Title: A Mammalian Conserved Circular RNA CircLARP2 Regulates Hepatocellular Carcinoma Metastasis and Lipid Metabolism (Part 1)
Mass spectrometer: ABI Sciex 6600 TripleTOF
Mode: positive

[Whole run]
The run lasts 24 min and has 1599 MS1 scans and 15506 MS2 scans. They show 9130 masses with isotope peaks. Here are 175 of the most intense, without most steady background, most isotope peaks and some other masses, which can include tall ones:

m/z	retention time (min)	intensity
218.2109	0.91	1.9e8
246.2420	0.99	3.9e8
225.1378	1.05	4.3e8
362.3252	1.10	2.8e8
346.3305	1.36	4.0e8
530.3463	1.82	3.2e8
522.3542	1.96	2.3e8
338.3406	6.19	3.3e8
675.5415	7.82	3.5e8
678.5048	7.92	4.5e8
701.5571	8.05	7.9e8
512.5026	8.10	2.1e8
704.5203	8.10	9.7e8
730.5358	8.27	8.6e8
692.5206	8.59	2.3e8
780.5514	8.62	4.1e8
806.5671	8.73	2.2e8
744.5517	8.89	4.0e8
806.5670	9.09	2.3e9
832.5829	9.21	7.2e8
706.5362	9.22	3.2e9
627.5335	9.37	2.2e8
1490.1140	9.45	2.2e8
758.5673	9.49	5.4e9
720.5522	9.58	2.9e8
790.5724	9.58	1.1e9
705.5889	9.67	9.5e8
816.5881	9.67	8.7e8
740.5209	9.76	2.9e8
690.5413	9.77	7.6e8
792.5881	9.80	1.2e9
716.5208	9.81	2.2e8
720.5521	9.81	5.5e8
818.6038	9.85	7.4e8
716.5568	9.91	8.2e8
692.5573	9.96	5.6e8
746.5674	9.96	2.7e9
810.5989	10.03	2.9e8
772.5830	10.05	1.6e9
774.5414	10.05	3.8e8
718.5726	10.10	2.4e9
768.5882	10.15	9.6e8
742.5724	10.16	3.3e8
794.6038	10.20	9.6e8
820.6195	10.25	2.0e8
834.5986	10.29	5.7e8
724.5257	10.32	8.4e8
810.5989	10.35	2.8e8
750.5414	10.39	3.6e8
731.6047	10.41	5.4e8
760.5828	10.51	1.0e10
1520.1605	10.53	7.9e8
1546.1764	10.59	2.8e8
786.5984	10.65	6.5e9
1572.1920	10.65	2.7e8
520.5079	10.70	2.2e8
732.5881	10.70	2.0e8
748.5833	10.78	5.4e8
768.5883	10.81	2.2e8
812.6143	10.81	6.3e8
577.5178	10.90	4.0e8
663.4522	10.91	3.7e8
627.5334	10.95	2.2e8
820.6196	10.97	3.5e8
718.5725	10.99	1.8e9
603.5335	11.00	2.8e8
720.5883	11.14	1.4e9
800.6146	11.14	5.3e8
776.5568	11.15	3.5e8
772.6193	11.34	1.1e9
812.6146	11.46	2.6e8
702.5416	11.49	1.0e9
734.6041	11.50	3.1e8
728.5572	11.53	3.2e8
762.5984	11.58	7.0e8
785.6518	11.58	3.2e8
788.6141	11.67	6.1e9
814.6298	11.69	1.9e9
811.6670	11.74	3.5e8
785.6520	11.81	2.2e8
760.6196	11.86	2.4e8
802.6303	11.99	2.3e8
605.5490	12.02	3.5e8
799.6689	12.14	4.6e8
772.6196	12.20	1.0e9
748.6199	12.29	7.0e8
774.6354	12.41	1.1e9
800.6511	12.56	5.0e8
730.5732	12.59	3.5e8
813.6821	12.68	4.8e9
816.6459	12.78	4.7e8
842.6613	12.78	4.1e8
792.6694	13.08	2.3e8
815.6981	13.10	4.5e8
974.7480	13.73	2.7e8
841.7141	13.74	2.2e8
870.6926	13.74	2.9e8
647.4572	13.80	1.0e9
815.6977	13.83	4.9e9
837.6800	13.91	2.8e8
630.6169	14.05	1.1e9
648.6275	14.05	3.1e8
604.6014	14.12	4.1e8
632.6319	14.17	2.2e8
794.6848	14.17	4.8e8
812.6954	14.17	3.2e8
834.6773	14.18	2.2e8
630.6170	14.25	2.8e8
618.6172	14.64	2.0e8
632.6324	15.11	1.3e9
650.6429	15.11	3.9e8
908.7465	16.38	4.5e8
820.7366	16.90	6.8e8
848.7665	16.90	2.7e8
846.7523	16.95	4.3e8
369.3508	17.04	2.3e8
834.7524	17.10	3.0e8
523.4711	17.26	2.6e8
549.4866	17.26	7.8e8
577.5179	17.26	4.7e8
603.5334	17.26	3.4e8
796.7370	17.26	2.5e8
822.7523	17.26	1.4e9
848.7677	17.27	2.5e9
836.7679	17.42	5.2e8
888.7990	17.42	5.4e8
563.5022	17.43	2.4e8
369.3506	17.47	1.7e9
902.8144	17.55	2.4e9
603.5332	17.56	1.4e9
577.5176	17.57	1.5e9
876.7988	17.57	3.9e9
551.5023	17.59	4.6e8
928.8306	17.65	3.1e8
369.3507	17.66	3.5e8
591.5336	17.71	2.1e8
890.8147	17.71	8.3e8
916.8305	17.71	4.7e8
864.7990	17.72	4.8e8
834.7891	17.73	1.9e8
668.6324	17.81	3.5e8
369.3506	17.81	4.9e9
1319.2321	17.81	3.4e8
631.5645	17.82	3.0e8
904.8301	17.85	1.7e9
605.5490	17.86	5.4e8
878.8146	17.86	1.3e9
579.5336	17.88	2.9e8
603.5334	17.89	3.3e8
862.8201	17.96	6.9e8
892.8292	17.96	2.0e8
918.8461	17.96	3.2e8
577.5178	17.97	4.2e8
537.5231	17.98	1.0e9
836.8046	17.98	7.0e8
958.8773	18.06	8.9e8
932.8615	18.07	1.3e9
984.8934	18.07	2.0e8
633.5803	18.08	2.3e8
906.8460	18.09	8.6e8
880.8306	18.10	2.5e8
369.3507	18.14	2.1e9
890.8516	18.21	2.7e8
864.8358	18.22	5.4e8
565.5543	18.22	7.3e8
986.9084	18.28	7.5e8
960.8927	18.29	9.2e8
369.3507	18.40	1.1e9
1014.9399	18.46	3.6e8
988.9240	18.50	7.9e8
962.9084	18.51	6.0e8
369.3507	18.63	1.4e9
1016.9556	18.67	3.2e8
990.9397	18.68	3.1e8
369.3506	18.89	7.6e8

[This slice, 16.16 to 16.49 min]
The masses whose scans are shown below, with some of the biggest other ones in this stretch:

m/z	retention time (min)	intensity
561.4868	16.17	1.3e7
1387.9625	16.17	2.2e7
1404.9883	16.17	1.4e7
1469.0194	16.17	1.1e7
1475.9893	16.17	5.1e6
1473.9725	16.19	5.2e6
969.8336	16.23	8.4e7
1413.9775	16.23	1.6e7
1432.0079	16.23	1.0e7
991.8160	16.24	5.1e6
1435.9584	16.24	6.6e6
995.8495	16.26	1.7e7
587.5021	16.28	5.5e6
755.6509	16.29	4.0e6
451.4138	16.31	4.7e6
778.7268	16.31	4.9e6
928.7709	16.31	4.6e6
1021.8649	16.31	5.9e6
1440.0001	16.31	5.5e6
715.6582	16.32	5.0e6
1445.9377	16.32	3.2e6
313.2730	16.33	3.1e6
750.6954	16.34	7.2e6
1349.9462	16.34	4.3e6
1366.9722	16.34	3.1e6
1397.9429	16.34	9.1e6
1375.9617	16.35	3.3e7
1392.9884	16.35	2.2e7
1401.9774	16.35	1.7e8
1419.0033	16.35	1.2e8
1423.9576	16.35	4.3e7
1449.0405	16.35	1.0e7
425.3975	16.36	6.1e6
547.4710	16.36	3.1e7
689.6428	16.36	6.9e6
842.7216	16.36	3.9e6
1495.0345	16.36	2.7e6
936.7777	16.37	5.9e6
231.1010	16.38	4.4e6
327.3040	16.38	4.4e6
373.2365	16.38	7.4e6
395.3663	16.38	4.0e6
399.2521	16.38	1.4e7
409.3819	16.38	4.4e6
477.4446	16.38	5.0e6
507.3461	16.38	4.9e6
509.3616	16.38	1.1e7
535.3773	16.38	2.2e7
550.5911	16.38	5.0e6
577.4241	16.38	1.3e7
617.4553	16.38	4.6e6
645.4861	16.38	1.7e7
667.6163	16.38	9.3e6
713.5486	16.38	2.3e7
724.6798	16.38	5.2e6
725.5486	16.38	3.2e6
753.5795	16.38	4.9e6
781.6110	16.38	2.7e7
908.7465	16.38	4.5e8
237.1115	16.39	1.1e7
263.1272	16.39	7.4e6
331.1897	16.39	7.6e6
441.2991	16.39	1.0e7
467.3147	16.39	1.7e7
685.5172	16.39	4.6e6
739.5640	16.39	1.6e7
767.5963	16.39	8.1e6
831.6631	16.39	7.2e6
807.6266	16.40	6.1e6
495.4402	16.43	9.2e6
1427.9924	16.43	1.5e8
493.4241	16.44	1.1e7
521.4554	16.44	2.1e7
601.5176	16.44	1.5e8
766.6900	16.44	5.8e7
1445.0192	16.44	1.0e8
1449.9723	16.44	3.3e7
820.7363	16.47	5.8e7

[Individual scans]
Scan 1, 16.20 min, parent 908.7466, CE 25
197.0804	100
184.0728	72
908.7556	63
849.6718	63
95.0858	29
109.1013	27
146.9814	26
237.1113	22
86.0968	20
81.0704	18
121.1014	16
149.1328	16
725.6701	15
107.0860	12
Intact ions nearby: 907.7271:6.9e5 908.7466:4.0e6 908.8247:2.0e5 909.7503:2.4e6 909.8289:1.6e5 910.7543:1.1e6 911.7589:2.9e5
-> Fragments with one fitting formula: 149.1328 C11H17+, 121.1014 C9H13+, 109.1013 C8H13+, 107.0860 C8H11+, 95.0858 C7H11+, 86.0968 C5H12N+, 81.0704 C6H9+. Formula: undetermined. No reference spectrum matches.

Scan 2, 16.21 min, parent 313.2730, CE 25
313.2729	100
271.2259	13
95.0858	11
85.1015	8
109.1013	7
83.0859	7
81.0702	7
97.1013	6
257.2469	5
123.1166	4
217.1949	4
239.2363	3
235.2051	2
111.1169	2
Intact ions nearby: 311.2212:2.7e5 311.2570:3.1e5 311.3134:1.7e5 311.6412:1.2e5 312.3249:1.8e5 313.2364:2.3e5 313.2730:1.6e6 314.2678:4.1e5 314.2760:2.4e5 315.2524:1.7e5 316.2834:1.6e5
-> Composition C19H37O3+; not identified further. Possibly formed in the source.
Assigned peaks: 313.2729 C19H37O3+ (precursor); 257.2469 C16H33O2+ (C3H4O lost); 239.2363 C16H31O+ (C3H6O2 lost); 235.2051 C16H27O+; 217.1949 C16H25+; 123.1166 C9H15+; 111.1169 C8H15+; 109.1013 C8H13+; 97.1013 C7H13+; 95.0858 C7H11+; 85.1015 C6H13+; 83.0859 C6H11+; 81.0702 C6H9+

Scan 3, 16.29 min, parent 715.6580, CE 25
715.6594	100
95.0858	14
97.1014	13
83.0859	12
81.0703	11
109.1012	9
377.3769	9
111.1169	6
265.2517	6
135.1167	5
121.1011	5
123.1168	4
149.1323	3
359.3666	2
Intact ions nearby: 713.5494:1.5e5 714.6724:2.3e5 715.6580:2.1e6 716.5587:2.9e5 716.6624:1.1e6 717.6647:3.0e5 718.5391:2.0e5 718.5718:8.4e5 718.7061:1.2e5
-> Composition C47H87O4+; not identified further. Class: Glycerolipids.
Assigned peaks: 715.6594 C47H87O4+ (precursor); 377.3769 C26H49O+; 359.3666 C26H47+; 149.1323 C11H17+; 135.1167 C10H15+; 123.1168 C9H15+; 121.1011 C9H13+; 111.1169 C8H15+; 109.1012 C8H13+; 97.1014 C7H13+; 95.0858 C7H11+; 83.0859 C6H11+; 81.0703 C6H9+

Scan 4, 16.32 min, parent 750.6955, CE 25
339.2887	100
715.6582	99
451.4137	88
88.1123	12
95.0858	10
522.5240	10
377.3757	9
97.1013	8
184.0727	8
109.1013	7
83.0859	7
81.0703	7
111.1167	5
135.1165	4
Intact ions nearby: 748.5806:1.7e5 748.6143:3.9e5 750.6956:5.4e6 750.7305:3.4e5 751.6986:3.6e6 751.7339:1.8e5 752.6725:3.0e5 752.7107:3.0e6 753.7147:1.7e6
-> Composition C47H92NO5+; not identified further. Class: Glycerolipids.
Assigned peaks: 715.6582 C47H87O4+ (H2O + NH3 lost); 522.5240 C34H68NO2+; 451.4137 C29H55O3+; 339.2887 C21H39O3+; 135.1165 C10H15+; 111.1167 C8H15+; 109.1013 C8H13+; 97.1013 C7H13+; 95.0858 C7H11+; 83.0859 C6H11+; 81.0703 C6H9+

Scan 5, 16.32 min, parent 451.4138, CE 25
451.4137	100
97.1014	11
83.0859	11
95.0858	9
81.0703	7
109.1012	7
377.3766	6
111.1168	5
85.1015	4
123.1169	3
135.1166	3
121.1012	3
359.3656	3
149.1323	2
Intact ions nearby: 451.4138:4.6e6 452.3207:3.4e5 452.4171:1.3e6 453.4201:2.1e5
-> Appears at about the same time as scan 4, whose fragments include this mass, so it may be a piece formed before the scan. Without that clue: Composition C29H55O3+; not identified further. Class: Glycerolipids.
Assigned peaks: 451.4137 C29H55O3+ (precursor); 149.1323 C11H17+; 135.1166 C10H15+; 123.1169 C9H15+; 121.1012 C9H13+; 111.1168 C8H15+; 109.1012 C8H13+; 97.1014 C7H13+; 95.0858 C7H11+; 85.1015 C6H13+; 83.0859 C6H11+; 81.0703 C6H9+

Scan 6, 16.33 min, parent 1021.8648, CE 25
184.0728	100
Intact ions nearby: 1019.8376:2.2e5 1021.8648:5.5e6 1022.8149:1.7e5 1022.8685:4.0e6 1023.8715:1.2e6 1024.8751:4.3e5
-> Tentative composition C61H118N2O7P+.
Assigned peaks: 184.0728 C5H15NO4P+

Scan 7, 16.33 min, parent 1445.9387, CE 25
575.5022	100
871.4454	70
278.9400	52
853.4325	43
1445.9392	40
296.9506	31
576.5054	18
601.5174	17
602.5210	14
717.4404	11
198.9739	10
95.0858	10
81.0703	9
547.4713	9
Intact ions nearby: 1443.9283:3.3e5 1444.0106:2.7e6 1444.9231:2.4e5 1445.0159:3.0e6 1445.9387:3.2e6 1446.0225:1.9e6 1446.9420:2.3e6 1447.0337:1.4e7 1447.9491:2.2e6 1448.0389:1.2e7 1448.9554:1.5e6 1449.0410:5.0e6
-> Fragments with one fitting formula: 95.0858 C7H11+, 81.0703 C6H9+. Formula: undetermined. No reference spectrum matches.

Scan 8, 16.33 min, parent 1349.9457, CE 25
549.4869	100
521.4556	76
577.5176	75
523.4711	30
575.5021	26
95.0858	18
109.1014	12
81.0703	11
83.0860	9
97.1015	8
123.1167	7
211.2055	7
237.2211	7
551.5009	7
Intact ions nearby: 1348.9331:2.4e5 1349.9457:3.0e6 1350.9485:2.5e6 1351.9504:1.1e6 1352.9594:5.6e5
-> Fragments with one fitting formula: 123.1167 C9H15+, 109.1014 C8H13+, 97.1015 C7H13+, 95.0858 C7H11+, 83.0860 C6H11+, 81.0703 C6H9+. Formula: undetermined. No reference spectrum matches.

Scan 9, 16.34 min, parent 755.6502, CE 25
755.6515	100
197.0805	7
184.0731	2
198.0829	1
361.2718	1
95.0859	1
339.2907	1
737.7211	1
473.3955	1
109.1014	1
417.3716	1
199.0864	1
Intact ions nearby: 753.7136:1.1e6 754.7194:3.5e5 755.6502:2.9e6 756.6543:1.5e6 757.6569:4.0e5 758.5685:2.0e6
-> Tentative composition C47H88NaO5+.
Assigned peaks: 755.6515 C47H88NaO5+ (precursor); 473.3955 C29H54NaO3+; 417.3716 C26H50NaO2+; 361.2718 C21H38NaO3+; 339.2907 C21H39O3+; 197.0805 C10H13O4+; 109.1014 C8H13+; 95.0859 C7H11+

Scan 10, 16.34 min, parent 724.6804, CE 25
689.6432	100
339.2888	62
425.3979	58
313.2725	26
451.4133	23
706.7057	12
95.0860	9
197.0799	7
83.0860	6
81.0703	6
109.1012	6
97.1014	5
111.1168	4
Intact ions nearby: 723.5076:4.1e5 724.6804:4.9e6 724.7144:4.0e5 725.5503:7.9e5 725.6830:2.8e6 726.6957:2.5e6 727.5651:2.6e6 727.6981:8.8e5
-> DG 42:1, C45H86O5, [M+NH4]+; diacylglycerol by its class-specific fragments.
Assigned peaks: 689.6432 C45H85O4+ (H2O + NH3 lost); 425.3979 C27H53O3+; 339.2888 C21H39O3+; 111.1168 C8H15+; 109.1012 C8H13+; 97.1014 C7H13+; 95.0860 C7H11+; 83.0860 C6H11+; 81.0703 C6H9+

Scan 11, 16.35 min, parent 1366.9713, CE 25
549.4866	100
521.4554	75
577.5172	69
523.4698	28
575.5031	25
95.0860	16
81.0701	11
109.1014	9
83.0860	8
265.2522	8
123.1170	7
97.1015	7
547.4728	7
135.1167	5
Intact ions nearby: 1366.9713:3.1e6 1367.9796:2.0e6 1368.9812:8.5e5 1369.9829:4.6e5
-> Tentative composition C73H142NO17P2+. Much of the strong signal is not assigned to this ion.

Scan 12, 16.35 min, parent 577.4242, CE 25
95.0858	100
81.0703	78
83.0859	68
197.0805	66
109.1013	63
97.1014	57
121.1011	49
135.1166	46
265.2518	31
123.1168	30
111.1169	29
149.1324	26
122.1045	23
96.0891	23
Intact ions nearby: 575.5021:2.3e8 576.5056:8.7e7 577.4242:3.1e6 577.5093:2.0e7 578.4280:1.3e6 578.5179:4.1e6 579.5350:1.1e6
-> Tentative formulas, best first: C38H57O4+ 0.79. Assuming C38H57O4+: fragments: 265.2518 C18H33O+, 197.0805 C10H13O4+, 149.1324 C11H17+, 135.1166 C10H15+, 123.1168 C9H15+, 121.1011 C9H13+, 111.1169 C8H15+, 109.1013 C8H13+, 97.1014 C7H13+, 95.0858 C7H11+, 83.0859 C6H11+, 81.0703 C6H9+. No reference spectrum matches. The spectrum may be mixed.

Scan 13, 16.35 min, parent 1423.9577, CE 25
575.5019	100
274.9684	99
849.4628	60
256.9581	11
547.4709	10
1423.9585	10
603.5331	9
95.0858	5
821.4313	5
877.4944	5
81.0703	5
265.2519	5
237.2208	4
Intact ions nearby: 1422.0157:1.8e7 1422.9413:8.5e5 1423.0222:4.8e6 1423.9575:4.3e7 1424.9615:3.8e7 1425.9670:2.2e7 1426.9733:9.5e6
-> Tentative composition C77H142NaO17P2+. Much of the strong signal is not assigned to this ion.

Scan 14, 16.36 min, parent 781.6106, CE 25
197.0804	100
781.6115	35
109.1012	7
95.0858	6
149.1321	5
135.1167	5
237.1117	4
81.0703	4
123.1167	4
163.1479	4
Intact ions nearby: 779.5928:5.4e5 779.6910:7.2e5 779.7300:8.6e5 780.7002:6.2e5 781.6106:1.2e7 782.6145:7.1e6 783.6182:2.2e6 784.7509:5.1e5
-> Fragments with one fitting formula: 149.1321 C11H17+, 109.1012 C8H13+, 95.0858 C7H11+. Formula: undetermined. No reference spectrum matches.

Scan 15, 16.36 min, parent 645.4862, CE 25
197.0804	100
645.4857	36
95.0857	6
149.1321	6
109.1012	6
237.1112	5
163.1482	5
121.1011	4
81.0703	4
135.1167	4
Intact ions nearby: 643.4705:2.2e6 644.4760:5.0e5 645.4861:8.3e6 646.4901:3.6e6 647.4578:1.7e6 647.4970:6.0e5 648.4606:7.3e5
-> Tentative composition C41H66NaO4+. Another ion of the same compound would help confirm this.
Assigned peaks: 645.4857 C41H66NaO4+ (precursor); 197.0804 C10H13O4+; 163.1482 C12H19+; 149.1321 C11H17+; 135.1167 C10H15+; 121.1011 C9H13+; 109.1012 C8H13+; 95.0857 C7H11+; 81.0703 C6H9+

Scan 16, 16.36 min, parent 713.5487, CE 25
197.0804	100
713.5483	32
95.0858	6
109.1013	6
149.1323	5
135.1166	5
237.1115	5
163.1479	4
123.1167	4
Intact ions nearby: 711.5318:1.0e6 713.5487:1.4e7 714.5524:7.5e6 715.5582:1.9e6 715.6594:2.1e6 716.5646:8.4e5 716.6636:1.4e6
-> Tentative composition C48H73O4+.
Assigned peaks: 713.5483 C48H73O4+ (precursor); 237.1115 C13H17O4+; 197.0804 C10H13O4+; 163.1479 C12H19+; 149.1323 C11H17+; 135.1166 C10H15+; 123.1167 C9H15+; 109.1013 C8H13+; 95.0858 C7H11+

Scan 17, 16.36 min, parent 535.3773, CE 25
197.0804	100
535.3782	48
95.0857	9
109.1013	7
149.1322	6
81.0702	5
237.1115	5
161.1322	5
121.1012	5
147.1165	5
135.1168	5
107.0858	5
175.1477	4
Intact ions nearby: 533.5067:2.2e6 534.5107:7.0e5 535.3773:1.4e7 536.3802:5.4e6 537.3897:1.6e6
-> Tentative composition C35H51O4+.
Assigned peaks: 535.3782 C35H51O4+ (precursor); 237.1115 C13H17O4+; 197.0804 C10H13O4+; 175.1477 C13H19+; 161.1322 C12H17+; 149.1322 C11H17+; 147.1165 C11H15+; 135.1168 C10H15+; 121.1012 C9H13+; 109.1013 C8H13+; 107.0858 C8H11+; 95.0857 C7H11+; 81.0702 C6H9+

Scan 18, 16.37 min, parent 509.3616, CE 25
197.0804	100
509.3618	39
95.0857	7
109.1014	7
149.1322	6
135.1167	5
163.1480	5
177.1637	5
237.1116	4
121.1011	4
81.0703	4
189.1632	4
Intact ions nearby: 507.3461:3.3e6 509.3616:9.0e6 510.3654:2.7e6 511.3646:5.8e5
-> Tentative composition C33H49O4+.
Assigned peaks: 509.3618 C33H49O4+ (precursor); 237.1116 C13H17O4+; 197.0804 C10H13O4+; 189.1632 C14H21+; 177.1637 C13H21+; 163.1480 C12H19+; 149.1322 C11H17+; 135.1167 C10H15+; 121.1011 C9H13+; 109.1014 C8H13+; 95.0857 C7H11+; 81.0703 C6H9+

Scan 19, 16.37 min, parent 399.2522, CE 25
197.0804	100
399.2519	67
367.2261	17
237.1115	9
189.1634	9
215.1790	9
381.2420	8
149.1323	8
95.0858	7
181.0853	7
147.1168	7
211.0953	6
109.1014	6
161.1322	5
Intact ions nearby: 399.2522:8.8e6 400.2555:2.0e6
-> Composition C25H35O4+; not identified further.
Assigned peaks: 399.2519 C25H35O4+ (precursor); 381.2420 C25H33O3+ (H2O lost); 367.2261 C24H31O3+ (CH4O lost); 237.1115 C13H17O4+; 215.1790 C16H23+; 197.0804 C10H13O4+; 189.1634 C14H21+; 181.0853 C10H13O3+; 161.1322 C12H17+; 149.1323 C11H17+; 147.1168 C11H15+; 109.1014 C8H13+; 95.0858 C7H11+

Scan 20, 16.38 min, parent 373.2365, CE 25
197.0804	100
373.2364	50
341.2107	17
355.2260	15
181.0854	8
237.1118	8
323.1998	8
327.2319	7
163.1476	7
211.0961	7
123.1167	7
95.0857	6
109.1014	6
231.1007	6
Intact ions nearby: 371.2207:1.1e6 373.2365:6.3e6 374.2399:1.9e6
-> Composition C23H33O4+; not identified further.
Assigned peaks: 373.2364 C23H33O4+ (precursor); 355.2260 C23H31O3+ (H2O lost); 341.2107 C22H29O3+ (CH4O lost); 327.2319 C22H31O2+ (CH2O2 lost); 323.1998 C22H27O2+; 237.1118 C13H17O4+; 211.0961 C11H15O4+; 197.0804 C10H13O4+; 181.0854 C10H13O3+; 163.1476 C12H19+; 123.1167 C9H15+; 109.1014 C8H13+; 95.0857 C7H11+

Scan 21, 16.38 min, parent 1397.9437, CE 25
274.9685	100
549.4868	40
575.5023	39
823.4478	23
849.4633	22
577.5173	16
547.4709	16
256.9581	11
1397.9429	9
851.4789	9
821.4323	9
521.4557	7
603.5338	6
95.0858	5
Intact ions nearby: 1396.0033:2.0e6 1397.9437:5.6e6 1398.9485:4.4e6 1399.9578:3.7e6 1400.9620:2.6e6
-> Tentatively the lipid CL 66:3 (C75H140O17P2, [M+Na]+). Much of the strong signal is not assigned to this ion.

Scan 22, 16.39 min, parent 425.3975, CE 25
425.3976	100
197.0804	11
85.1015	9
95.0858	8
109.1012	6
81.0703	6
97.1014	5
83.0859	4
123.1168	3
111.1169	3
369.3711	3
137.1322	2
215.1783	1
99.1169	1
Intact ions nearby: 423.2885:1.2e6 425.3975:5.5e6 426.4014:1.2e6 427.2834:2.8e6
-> Elutes with scan 10, whose fragments include this mass, so it may be a piece formed before the scan. Without that clue: Composition C27H53O3+; not identified further.
Assigned peaks: 425.3976 C27H53O3+ (precursor); 137.1322 C10H17+; 123.1168 C9H15+; 111.1169 C8H15+; 109.1012 C8H13+; 99.1169 C7H15+; 97.1014 C7H13+; 95.0858 C7H11+; 85.1015 C6H13+; 83.0859 C6H11+; 81.0703 C6H9+

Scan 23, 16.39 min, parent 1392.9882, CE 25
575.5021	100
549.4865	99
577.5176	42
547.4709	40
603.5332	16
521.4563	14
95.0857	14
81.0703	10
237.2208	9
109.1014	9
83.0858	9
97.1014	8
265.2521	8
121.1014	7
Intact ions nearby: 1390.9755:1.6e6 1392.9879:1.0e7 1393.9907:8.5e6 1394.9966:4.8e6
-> Elutes with scan 21, and the two masses fit one molecule, C75H140O17P2, as [M+Na]+ there and [M+NH4]+ here. That would make the ion C75H144NO17P2+.

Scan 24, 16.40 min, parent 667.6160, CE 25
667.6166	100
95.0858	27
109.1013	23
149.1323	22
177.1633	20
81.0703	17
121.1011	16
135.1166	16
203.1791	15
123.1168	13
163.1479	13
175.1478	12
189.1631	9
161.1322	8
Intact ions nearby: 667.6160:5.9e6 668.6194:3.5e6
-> Tentative formulas, best first: C49H79+ 0.64. The first would be C49H78 as [M+H]+. Assuming C49H79+: peaks explained: 203.1791 C15H23+, 189.1631 C14H21+, 177.1633 C13H21+, 175.1478 C13H19+, 163.1479 C12H19+, 161.1322 C12H17+, 149.1323 C11H17+, 135.1166 C10H15+, 123.1168 C9H15+, 121.1011 C9H13+, 109.1013 C8H13+, 95.0858 C7H11+, 81.0703 C6H9+. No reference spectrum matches.

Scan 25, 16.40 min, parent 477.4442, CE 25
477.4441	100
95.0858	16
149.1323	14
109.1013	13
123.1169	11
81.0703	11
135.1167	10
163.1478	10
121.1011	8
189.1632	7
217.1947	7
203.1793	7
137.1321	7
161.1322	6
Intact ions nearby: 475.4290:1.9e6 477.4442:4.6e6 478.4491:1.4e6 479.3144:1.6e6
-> The ion is best explained as C35H57+.
Assigned peaks: 477.4441 C35H57+ (precursor); 217.1947 C16H25+; 203.1793 C15H23+; 189.1632 C14H21+; 163.1478 C12H19+; 161.1322 C12H17+; 149.1323 C11H17+; 137.1321 C10H17+; 135.1167 C10H15+; 123.1169 C9H15+; 121.1011 C9H13+; 109.1013 C8H13+; 95.0858 C7H11+; 81.0703 C6H9+

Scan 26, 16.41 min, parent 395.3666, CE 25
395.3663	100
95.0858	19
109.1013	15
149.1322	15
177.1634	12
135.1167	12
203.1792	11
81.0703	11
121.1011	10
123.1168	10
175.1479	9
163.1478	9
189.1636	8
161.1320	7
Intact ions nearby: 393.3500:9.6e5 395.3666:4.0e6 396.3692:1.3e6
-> Composition C29H47+; not identified further. Class: Steroids and steroid derivatives.
Assigned peaks: 395.3663 C29H47+ (precursor); 203.1792 C15H23+; 189.1636 C14H21+; 177.1634 C13H21+; 175.1479 C13H19+; 163.1478 C12H19+; 161.1320 C12H17+; 149.1322 C11H17+; 135.1167 C10H15+; 123.1168 C9H15+; 121.1011 C9H13+; 109.1013 C8H13+; 95.0858 C7H11+; 81.0703 C6H9+

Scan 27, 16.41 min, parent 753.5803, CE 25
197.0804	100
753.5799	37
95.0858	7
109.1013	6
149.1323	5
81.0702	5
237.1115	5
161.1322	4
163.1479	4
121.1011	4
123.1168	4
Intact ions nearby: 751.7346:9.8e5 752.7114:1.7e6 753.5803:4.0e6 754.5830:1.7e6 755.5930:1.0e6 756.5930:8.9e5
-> Tentative formulas, best first: C51H77O4+ 0.63. The first would be C51H76O4 as [M+H]+. Assuming C51H77O4+: fragment formulas: 237.1115 C13H17O4+, 197.0804 C10H13O4+, 163.1479 C12H19+, 161.1322 C12H17+, 149.1323 C11H17+, 123.1168 C9H15+, 121.1011 C9H13+, 109.1013 C8H13+, 95.0858 C7H11+, 81.0702 C6H9+. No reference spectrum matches.

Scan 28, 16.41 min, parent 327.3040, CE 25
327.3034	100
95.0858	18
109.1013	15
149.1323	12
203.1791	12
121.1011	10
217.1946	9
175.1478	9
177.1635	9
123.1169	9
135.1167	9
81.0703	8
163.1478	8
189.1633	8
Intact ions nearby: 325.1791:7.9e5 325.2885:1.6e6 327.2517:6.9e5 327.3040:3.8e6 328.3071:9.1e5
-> Composition C24H39+; not identified further.
Assigned peaks: 327.3034 C24H39+ (precursor); 217.1946 C16H25+; 203.1791 C15H23+; 189.1633 C14H21+; 177.1635 C13H21+; 175.1478 C13H19+; 163.1478 C12H19+; 149.1323 C11H17+; 135.1167 C10H15+; 123.1169 C9H15+; 121.1011 C9H13+; 109.1013 C8H13+; 95.0858 C7H11+; 81.0703 C6H9+

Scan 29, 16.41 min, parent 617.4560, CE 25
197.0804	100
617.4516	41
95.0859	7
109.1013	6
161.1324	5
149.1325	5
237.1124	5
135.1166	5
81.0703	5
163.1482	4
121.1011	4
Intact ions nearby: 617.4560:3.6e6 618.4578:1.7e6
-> Fragments with one fitting formula: 161.1324 C12H17+, 149.1325 C11H17+, 109.1013 C8H13+, 95.0859 C7H11+. Tentative formulas, best first: C41H61O4+ 0.49. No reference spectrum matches.

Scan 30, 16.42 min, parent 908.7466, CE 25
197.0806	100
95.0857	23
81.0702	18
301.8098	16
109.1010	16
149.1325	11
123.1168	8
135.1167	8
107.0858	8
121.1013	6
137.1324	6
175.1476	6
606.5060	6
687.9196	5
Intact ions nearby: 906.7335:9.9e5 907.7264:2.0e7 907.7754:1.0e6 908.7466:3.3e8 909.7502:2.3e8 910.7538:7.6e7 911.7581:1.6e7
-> Fragments with one fitting formula: 149.1325 C11H17+, 137.1324 C10H17+, 135.1167 C10H15+, 123.1168 C9H15+, 121.1013 C9H13+, 109.1010 C8H13+, 107.0858 C8H11+, 95.0857 C7H11+, 81.0702 C6H9+. Formula: undetermined. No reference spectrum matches.

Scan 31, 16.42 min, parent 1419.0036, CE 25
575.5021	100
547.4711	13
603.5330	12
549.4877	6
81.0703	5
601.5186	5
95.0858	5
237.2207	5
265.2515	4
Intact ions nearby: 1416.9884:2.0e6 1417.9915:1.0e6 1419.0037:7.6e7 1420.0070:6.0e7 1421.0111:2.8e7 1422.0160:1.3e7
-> Appears at about the same time as scan 13, and together they fit one molecule, C77H142O17P2, as [M+Na]+ there and [M+NH4]+ here. That would make the ion C77H146NO17P2+.

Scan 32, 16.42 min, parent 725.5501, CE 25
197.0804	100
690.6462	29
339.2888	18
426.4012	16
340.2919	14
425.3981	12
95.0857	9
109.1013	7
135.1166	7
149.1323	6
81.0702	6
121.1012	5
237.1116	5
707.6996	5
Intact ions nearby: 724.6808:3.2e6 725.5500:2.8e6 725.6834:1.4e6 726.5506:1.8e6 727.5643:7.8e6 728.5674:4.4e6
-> Fragments with one fitting formula: 149.1323 C11H17+, 135.1166 C10H15+, 109.1013 C8H13+, 95.0857 C7H11+, 81.0702 C6H9+. Formula: undetermined. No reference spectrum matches.

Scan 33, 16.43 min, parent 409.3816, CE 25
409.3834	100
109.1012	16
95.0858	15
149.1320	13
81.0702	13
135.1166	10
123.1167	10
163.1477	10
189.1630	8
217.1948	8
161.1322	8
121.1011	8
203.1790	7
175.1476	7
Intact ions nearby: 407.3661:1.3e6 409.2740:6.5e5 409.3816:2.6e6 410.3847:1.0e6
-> Composition C30H49+; not identified further.
Assigned peaks: 409.3834 C30H49+ (precursor); 217.1948 C16H25+; 203.1790 C15H23+; 189.1630 C14H21+; 175.1476 C13H19+; 163.1477 C12H19+; 161.1322 C12H17+; 149.1320 C11H17+; 135.1166 C10H15+; 123.1167 C9H15+; 121.1011 C9H13+; 109.1012 C8H13+; 95.0858 C7H11+; 81.0702 C6H9+

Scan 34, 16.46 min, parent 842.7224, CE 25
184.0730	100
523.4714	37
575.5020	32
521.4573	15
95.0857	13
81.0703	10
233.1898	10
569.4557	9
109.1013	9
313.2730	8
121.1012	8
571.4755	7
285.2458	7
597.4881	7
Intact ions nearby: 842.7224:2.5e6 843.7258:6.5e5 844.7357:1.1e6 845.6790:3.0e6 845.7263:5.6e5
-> Fragments with one fitting formula: 121.1012 C9H13+, 109.1013 C8H13+, 95.0857 C7H11+, 81.0703 C6H9+. Formula: undetermined. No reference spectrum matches.

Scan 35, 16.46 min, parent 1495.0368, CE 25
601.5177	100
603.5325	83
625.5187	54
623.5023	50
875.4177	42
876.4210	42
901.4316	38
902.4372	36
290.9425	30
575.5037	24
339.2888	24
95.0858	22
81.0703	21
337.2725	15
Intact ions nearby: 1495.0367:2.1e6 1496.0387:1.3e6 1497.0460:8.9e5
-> Tentative composition C83H150NO17P2+. This scan alone may not settle the call. Much of the strong signal is not assigned to this ion.

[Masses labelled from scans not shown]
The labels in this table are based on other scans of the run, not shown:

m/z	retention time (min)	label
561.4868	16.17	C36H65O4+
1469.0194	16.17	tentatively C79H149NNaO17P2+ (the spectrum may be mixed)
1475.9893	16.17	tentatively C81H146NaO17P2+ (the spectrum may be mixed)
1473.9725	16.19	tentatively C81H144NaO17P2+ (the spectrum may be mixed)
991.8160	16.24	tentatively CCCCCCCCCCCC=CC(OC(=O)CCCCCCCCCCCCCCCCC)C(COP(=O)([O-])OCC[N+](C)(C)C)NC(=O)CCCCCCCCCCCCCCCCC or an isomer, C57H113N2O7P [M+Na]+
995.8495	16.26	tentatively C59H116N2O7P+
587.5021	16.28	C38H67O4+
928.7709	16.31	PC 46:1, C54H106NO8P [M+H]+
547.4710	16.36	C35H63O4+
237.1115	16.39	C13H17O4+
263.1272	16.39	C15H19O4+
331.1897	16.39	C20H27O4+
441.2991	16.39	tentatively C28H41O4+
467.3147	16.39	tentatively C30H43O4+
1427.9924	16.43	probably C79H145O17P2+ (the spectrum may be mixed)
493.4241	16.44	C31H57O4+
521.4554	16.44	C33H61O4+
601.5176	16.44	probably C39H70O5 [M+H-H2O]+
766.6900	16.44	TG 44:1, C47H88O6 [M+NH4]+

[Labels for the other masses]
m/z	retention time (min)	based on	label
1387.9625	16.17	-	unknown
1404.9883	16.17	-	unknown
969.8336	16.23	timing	probably [M+H]+ of the molecule that gives 991.8160 (C57H113N2O7P)
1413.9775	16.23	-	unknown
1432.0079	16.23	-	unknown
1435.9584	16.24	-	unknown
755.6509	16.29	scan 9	tentatively C47H88NaO5+
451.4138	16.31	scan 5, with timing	C29H55O3+, probably an in-source fragment of the molecule that gives 750.6954 (C47H92NO5+)
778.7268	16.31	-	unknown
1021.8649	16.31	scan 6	tentatively C61H118N2O7P+
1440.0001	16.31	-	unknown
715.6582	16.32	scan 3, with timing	C47H87O4+, probably an in-source fragment of the molecule that gives 750.6954 (C47H92NO5+)
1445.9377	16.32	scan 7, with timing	probably [M+2Na-H]+ of the molecule that gives 1419.0033 (C77H142O17P2)
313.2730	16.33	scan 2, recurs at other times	C19H37O3+ (perhaps background, or a peak's tail)
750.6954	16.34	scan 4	C47H92NO5+
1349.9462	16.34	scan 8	unknown
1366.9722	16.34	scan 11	tentatively C73H142NO17P2+ (the spectrum may be mixed)
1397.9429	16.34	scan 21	tentatively CL 66:3, C75H140O17P2 [M+Na]+ (the spectrum may be mixed)
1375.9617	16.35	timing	probably [M+H]+ of the molecule that gives 1397.9429 (tentatively CL 66:3)
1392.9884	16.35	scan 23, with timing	probably [M+NH4]+ of the molecule that gives 1397.9429 (tentatively CL 66:3)
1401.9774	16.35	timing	probably [M+H]+ of the molecule that gives 1419.0033 (C77H142O17P2)
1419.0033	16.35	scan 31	probably C77H146NO17P2+ (the spectrum may be mixed), which with 1401.9774, 1423.9576 and 1445.9377 fits [M+NH4]+ of C77H142O17P2
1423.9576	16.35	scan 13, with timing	probably [M+Na]+ of the molecule that gives 1419.0033 (C77H142O17P2)
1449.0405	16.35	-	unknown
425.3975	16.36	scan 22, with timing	C27H53O3+, probably an in-source fragment of the molecule that gives 724.6798 (DG 42:1)
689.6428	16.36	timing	probably [M+H-H2O]+ of the molecule that gives 724.6798 (DG 42:1)
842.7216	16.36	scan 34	unknown
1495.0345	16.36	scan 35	tentatively C83H150NO17P2+ (the spectrum may be mixed)
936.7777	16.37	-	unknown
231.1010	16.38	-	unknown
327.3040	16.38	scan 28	C24H39+
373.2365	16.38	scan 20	C23H33O4+
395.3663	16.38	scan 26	C29H47+
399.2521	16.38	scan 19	C25H35O4+
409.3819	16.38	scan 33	C30H49+
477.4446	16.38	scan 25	C35H57+
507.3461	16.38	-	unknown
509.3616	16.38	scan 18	tentatively C33H49O4+
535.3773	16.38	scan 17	tentatively C35H51O4+
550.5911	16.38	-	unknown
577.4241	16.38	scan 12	unknown
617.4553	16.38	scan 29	unknown
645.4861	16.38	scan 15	tentatively C41H66NaO4+
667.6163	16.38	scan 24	unknown
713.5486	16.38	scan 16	tentatively C48H73O4+
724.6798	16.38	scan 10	DG 42:1, C45H86O5 [M+NH4]+
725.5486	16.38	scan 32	unknown
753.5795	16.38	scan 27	unknown
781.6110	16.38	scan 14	unknown
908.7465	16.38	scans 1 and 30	unknown
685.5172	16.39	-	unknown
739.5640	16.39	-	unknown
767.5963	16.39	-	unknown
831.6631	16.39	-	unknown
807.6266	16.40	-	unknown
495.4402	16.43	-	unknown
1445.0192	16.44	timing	probably [M+NH4]+ of the molecule that gives 1427.9924 (C79H144O17P2)
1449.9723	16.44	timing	probably [M+Na]+ of the molecule that gives 1427.9924 (C79H144O17P2)
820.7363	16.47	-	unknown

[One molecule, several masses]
- At 16.24 min, 2 masses probably come from one molecule, tentatively CCCCCCCCCCCC=CC(OC(=O)CCCCCCCCCCCCCCCCC)C(COP(=O)([O-])OCC[N+](C)(C)C)NC(=O)CCCCCCCCCCCCCCCCC or an isomer (C57H113N2O7P): 991.8160 [M+Na]+ and 969.8336 [M+H]+.
- At 16.34 min, 3 masses probably come from one molecule, tentatively CL 66:3 (C75H140O17P2): 1397.9429 [M+Na]+, 1375.9617 [M+H]+ and 1392.9884 [M+NH4]+.
- At 16.35 min, 4 masses probably come from one molecule, C77H142O17P2: 1419.0033 [M+NH4]+, 1401.9774 [M+H]+, 1423.9576 [M+Na]+ and 1445.9377 [M+2Na-H]+.
- At 16.38 min, 3 masses probably come from one molecule, DG 42:1 (C45H86O5): 724.6798 [M+NH4]+, 689.6428 [M+H-H2O]+ and 425.3975 fragment.
- At 16.43 min, 3 masses probably come from one molecule, C79H144O17P2: 1427.9924 [M+H]+, 1449.9723 [M+Na]+ and 1445.0192 [M+NH4]+.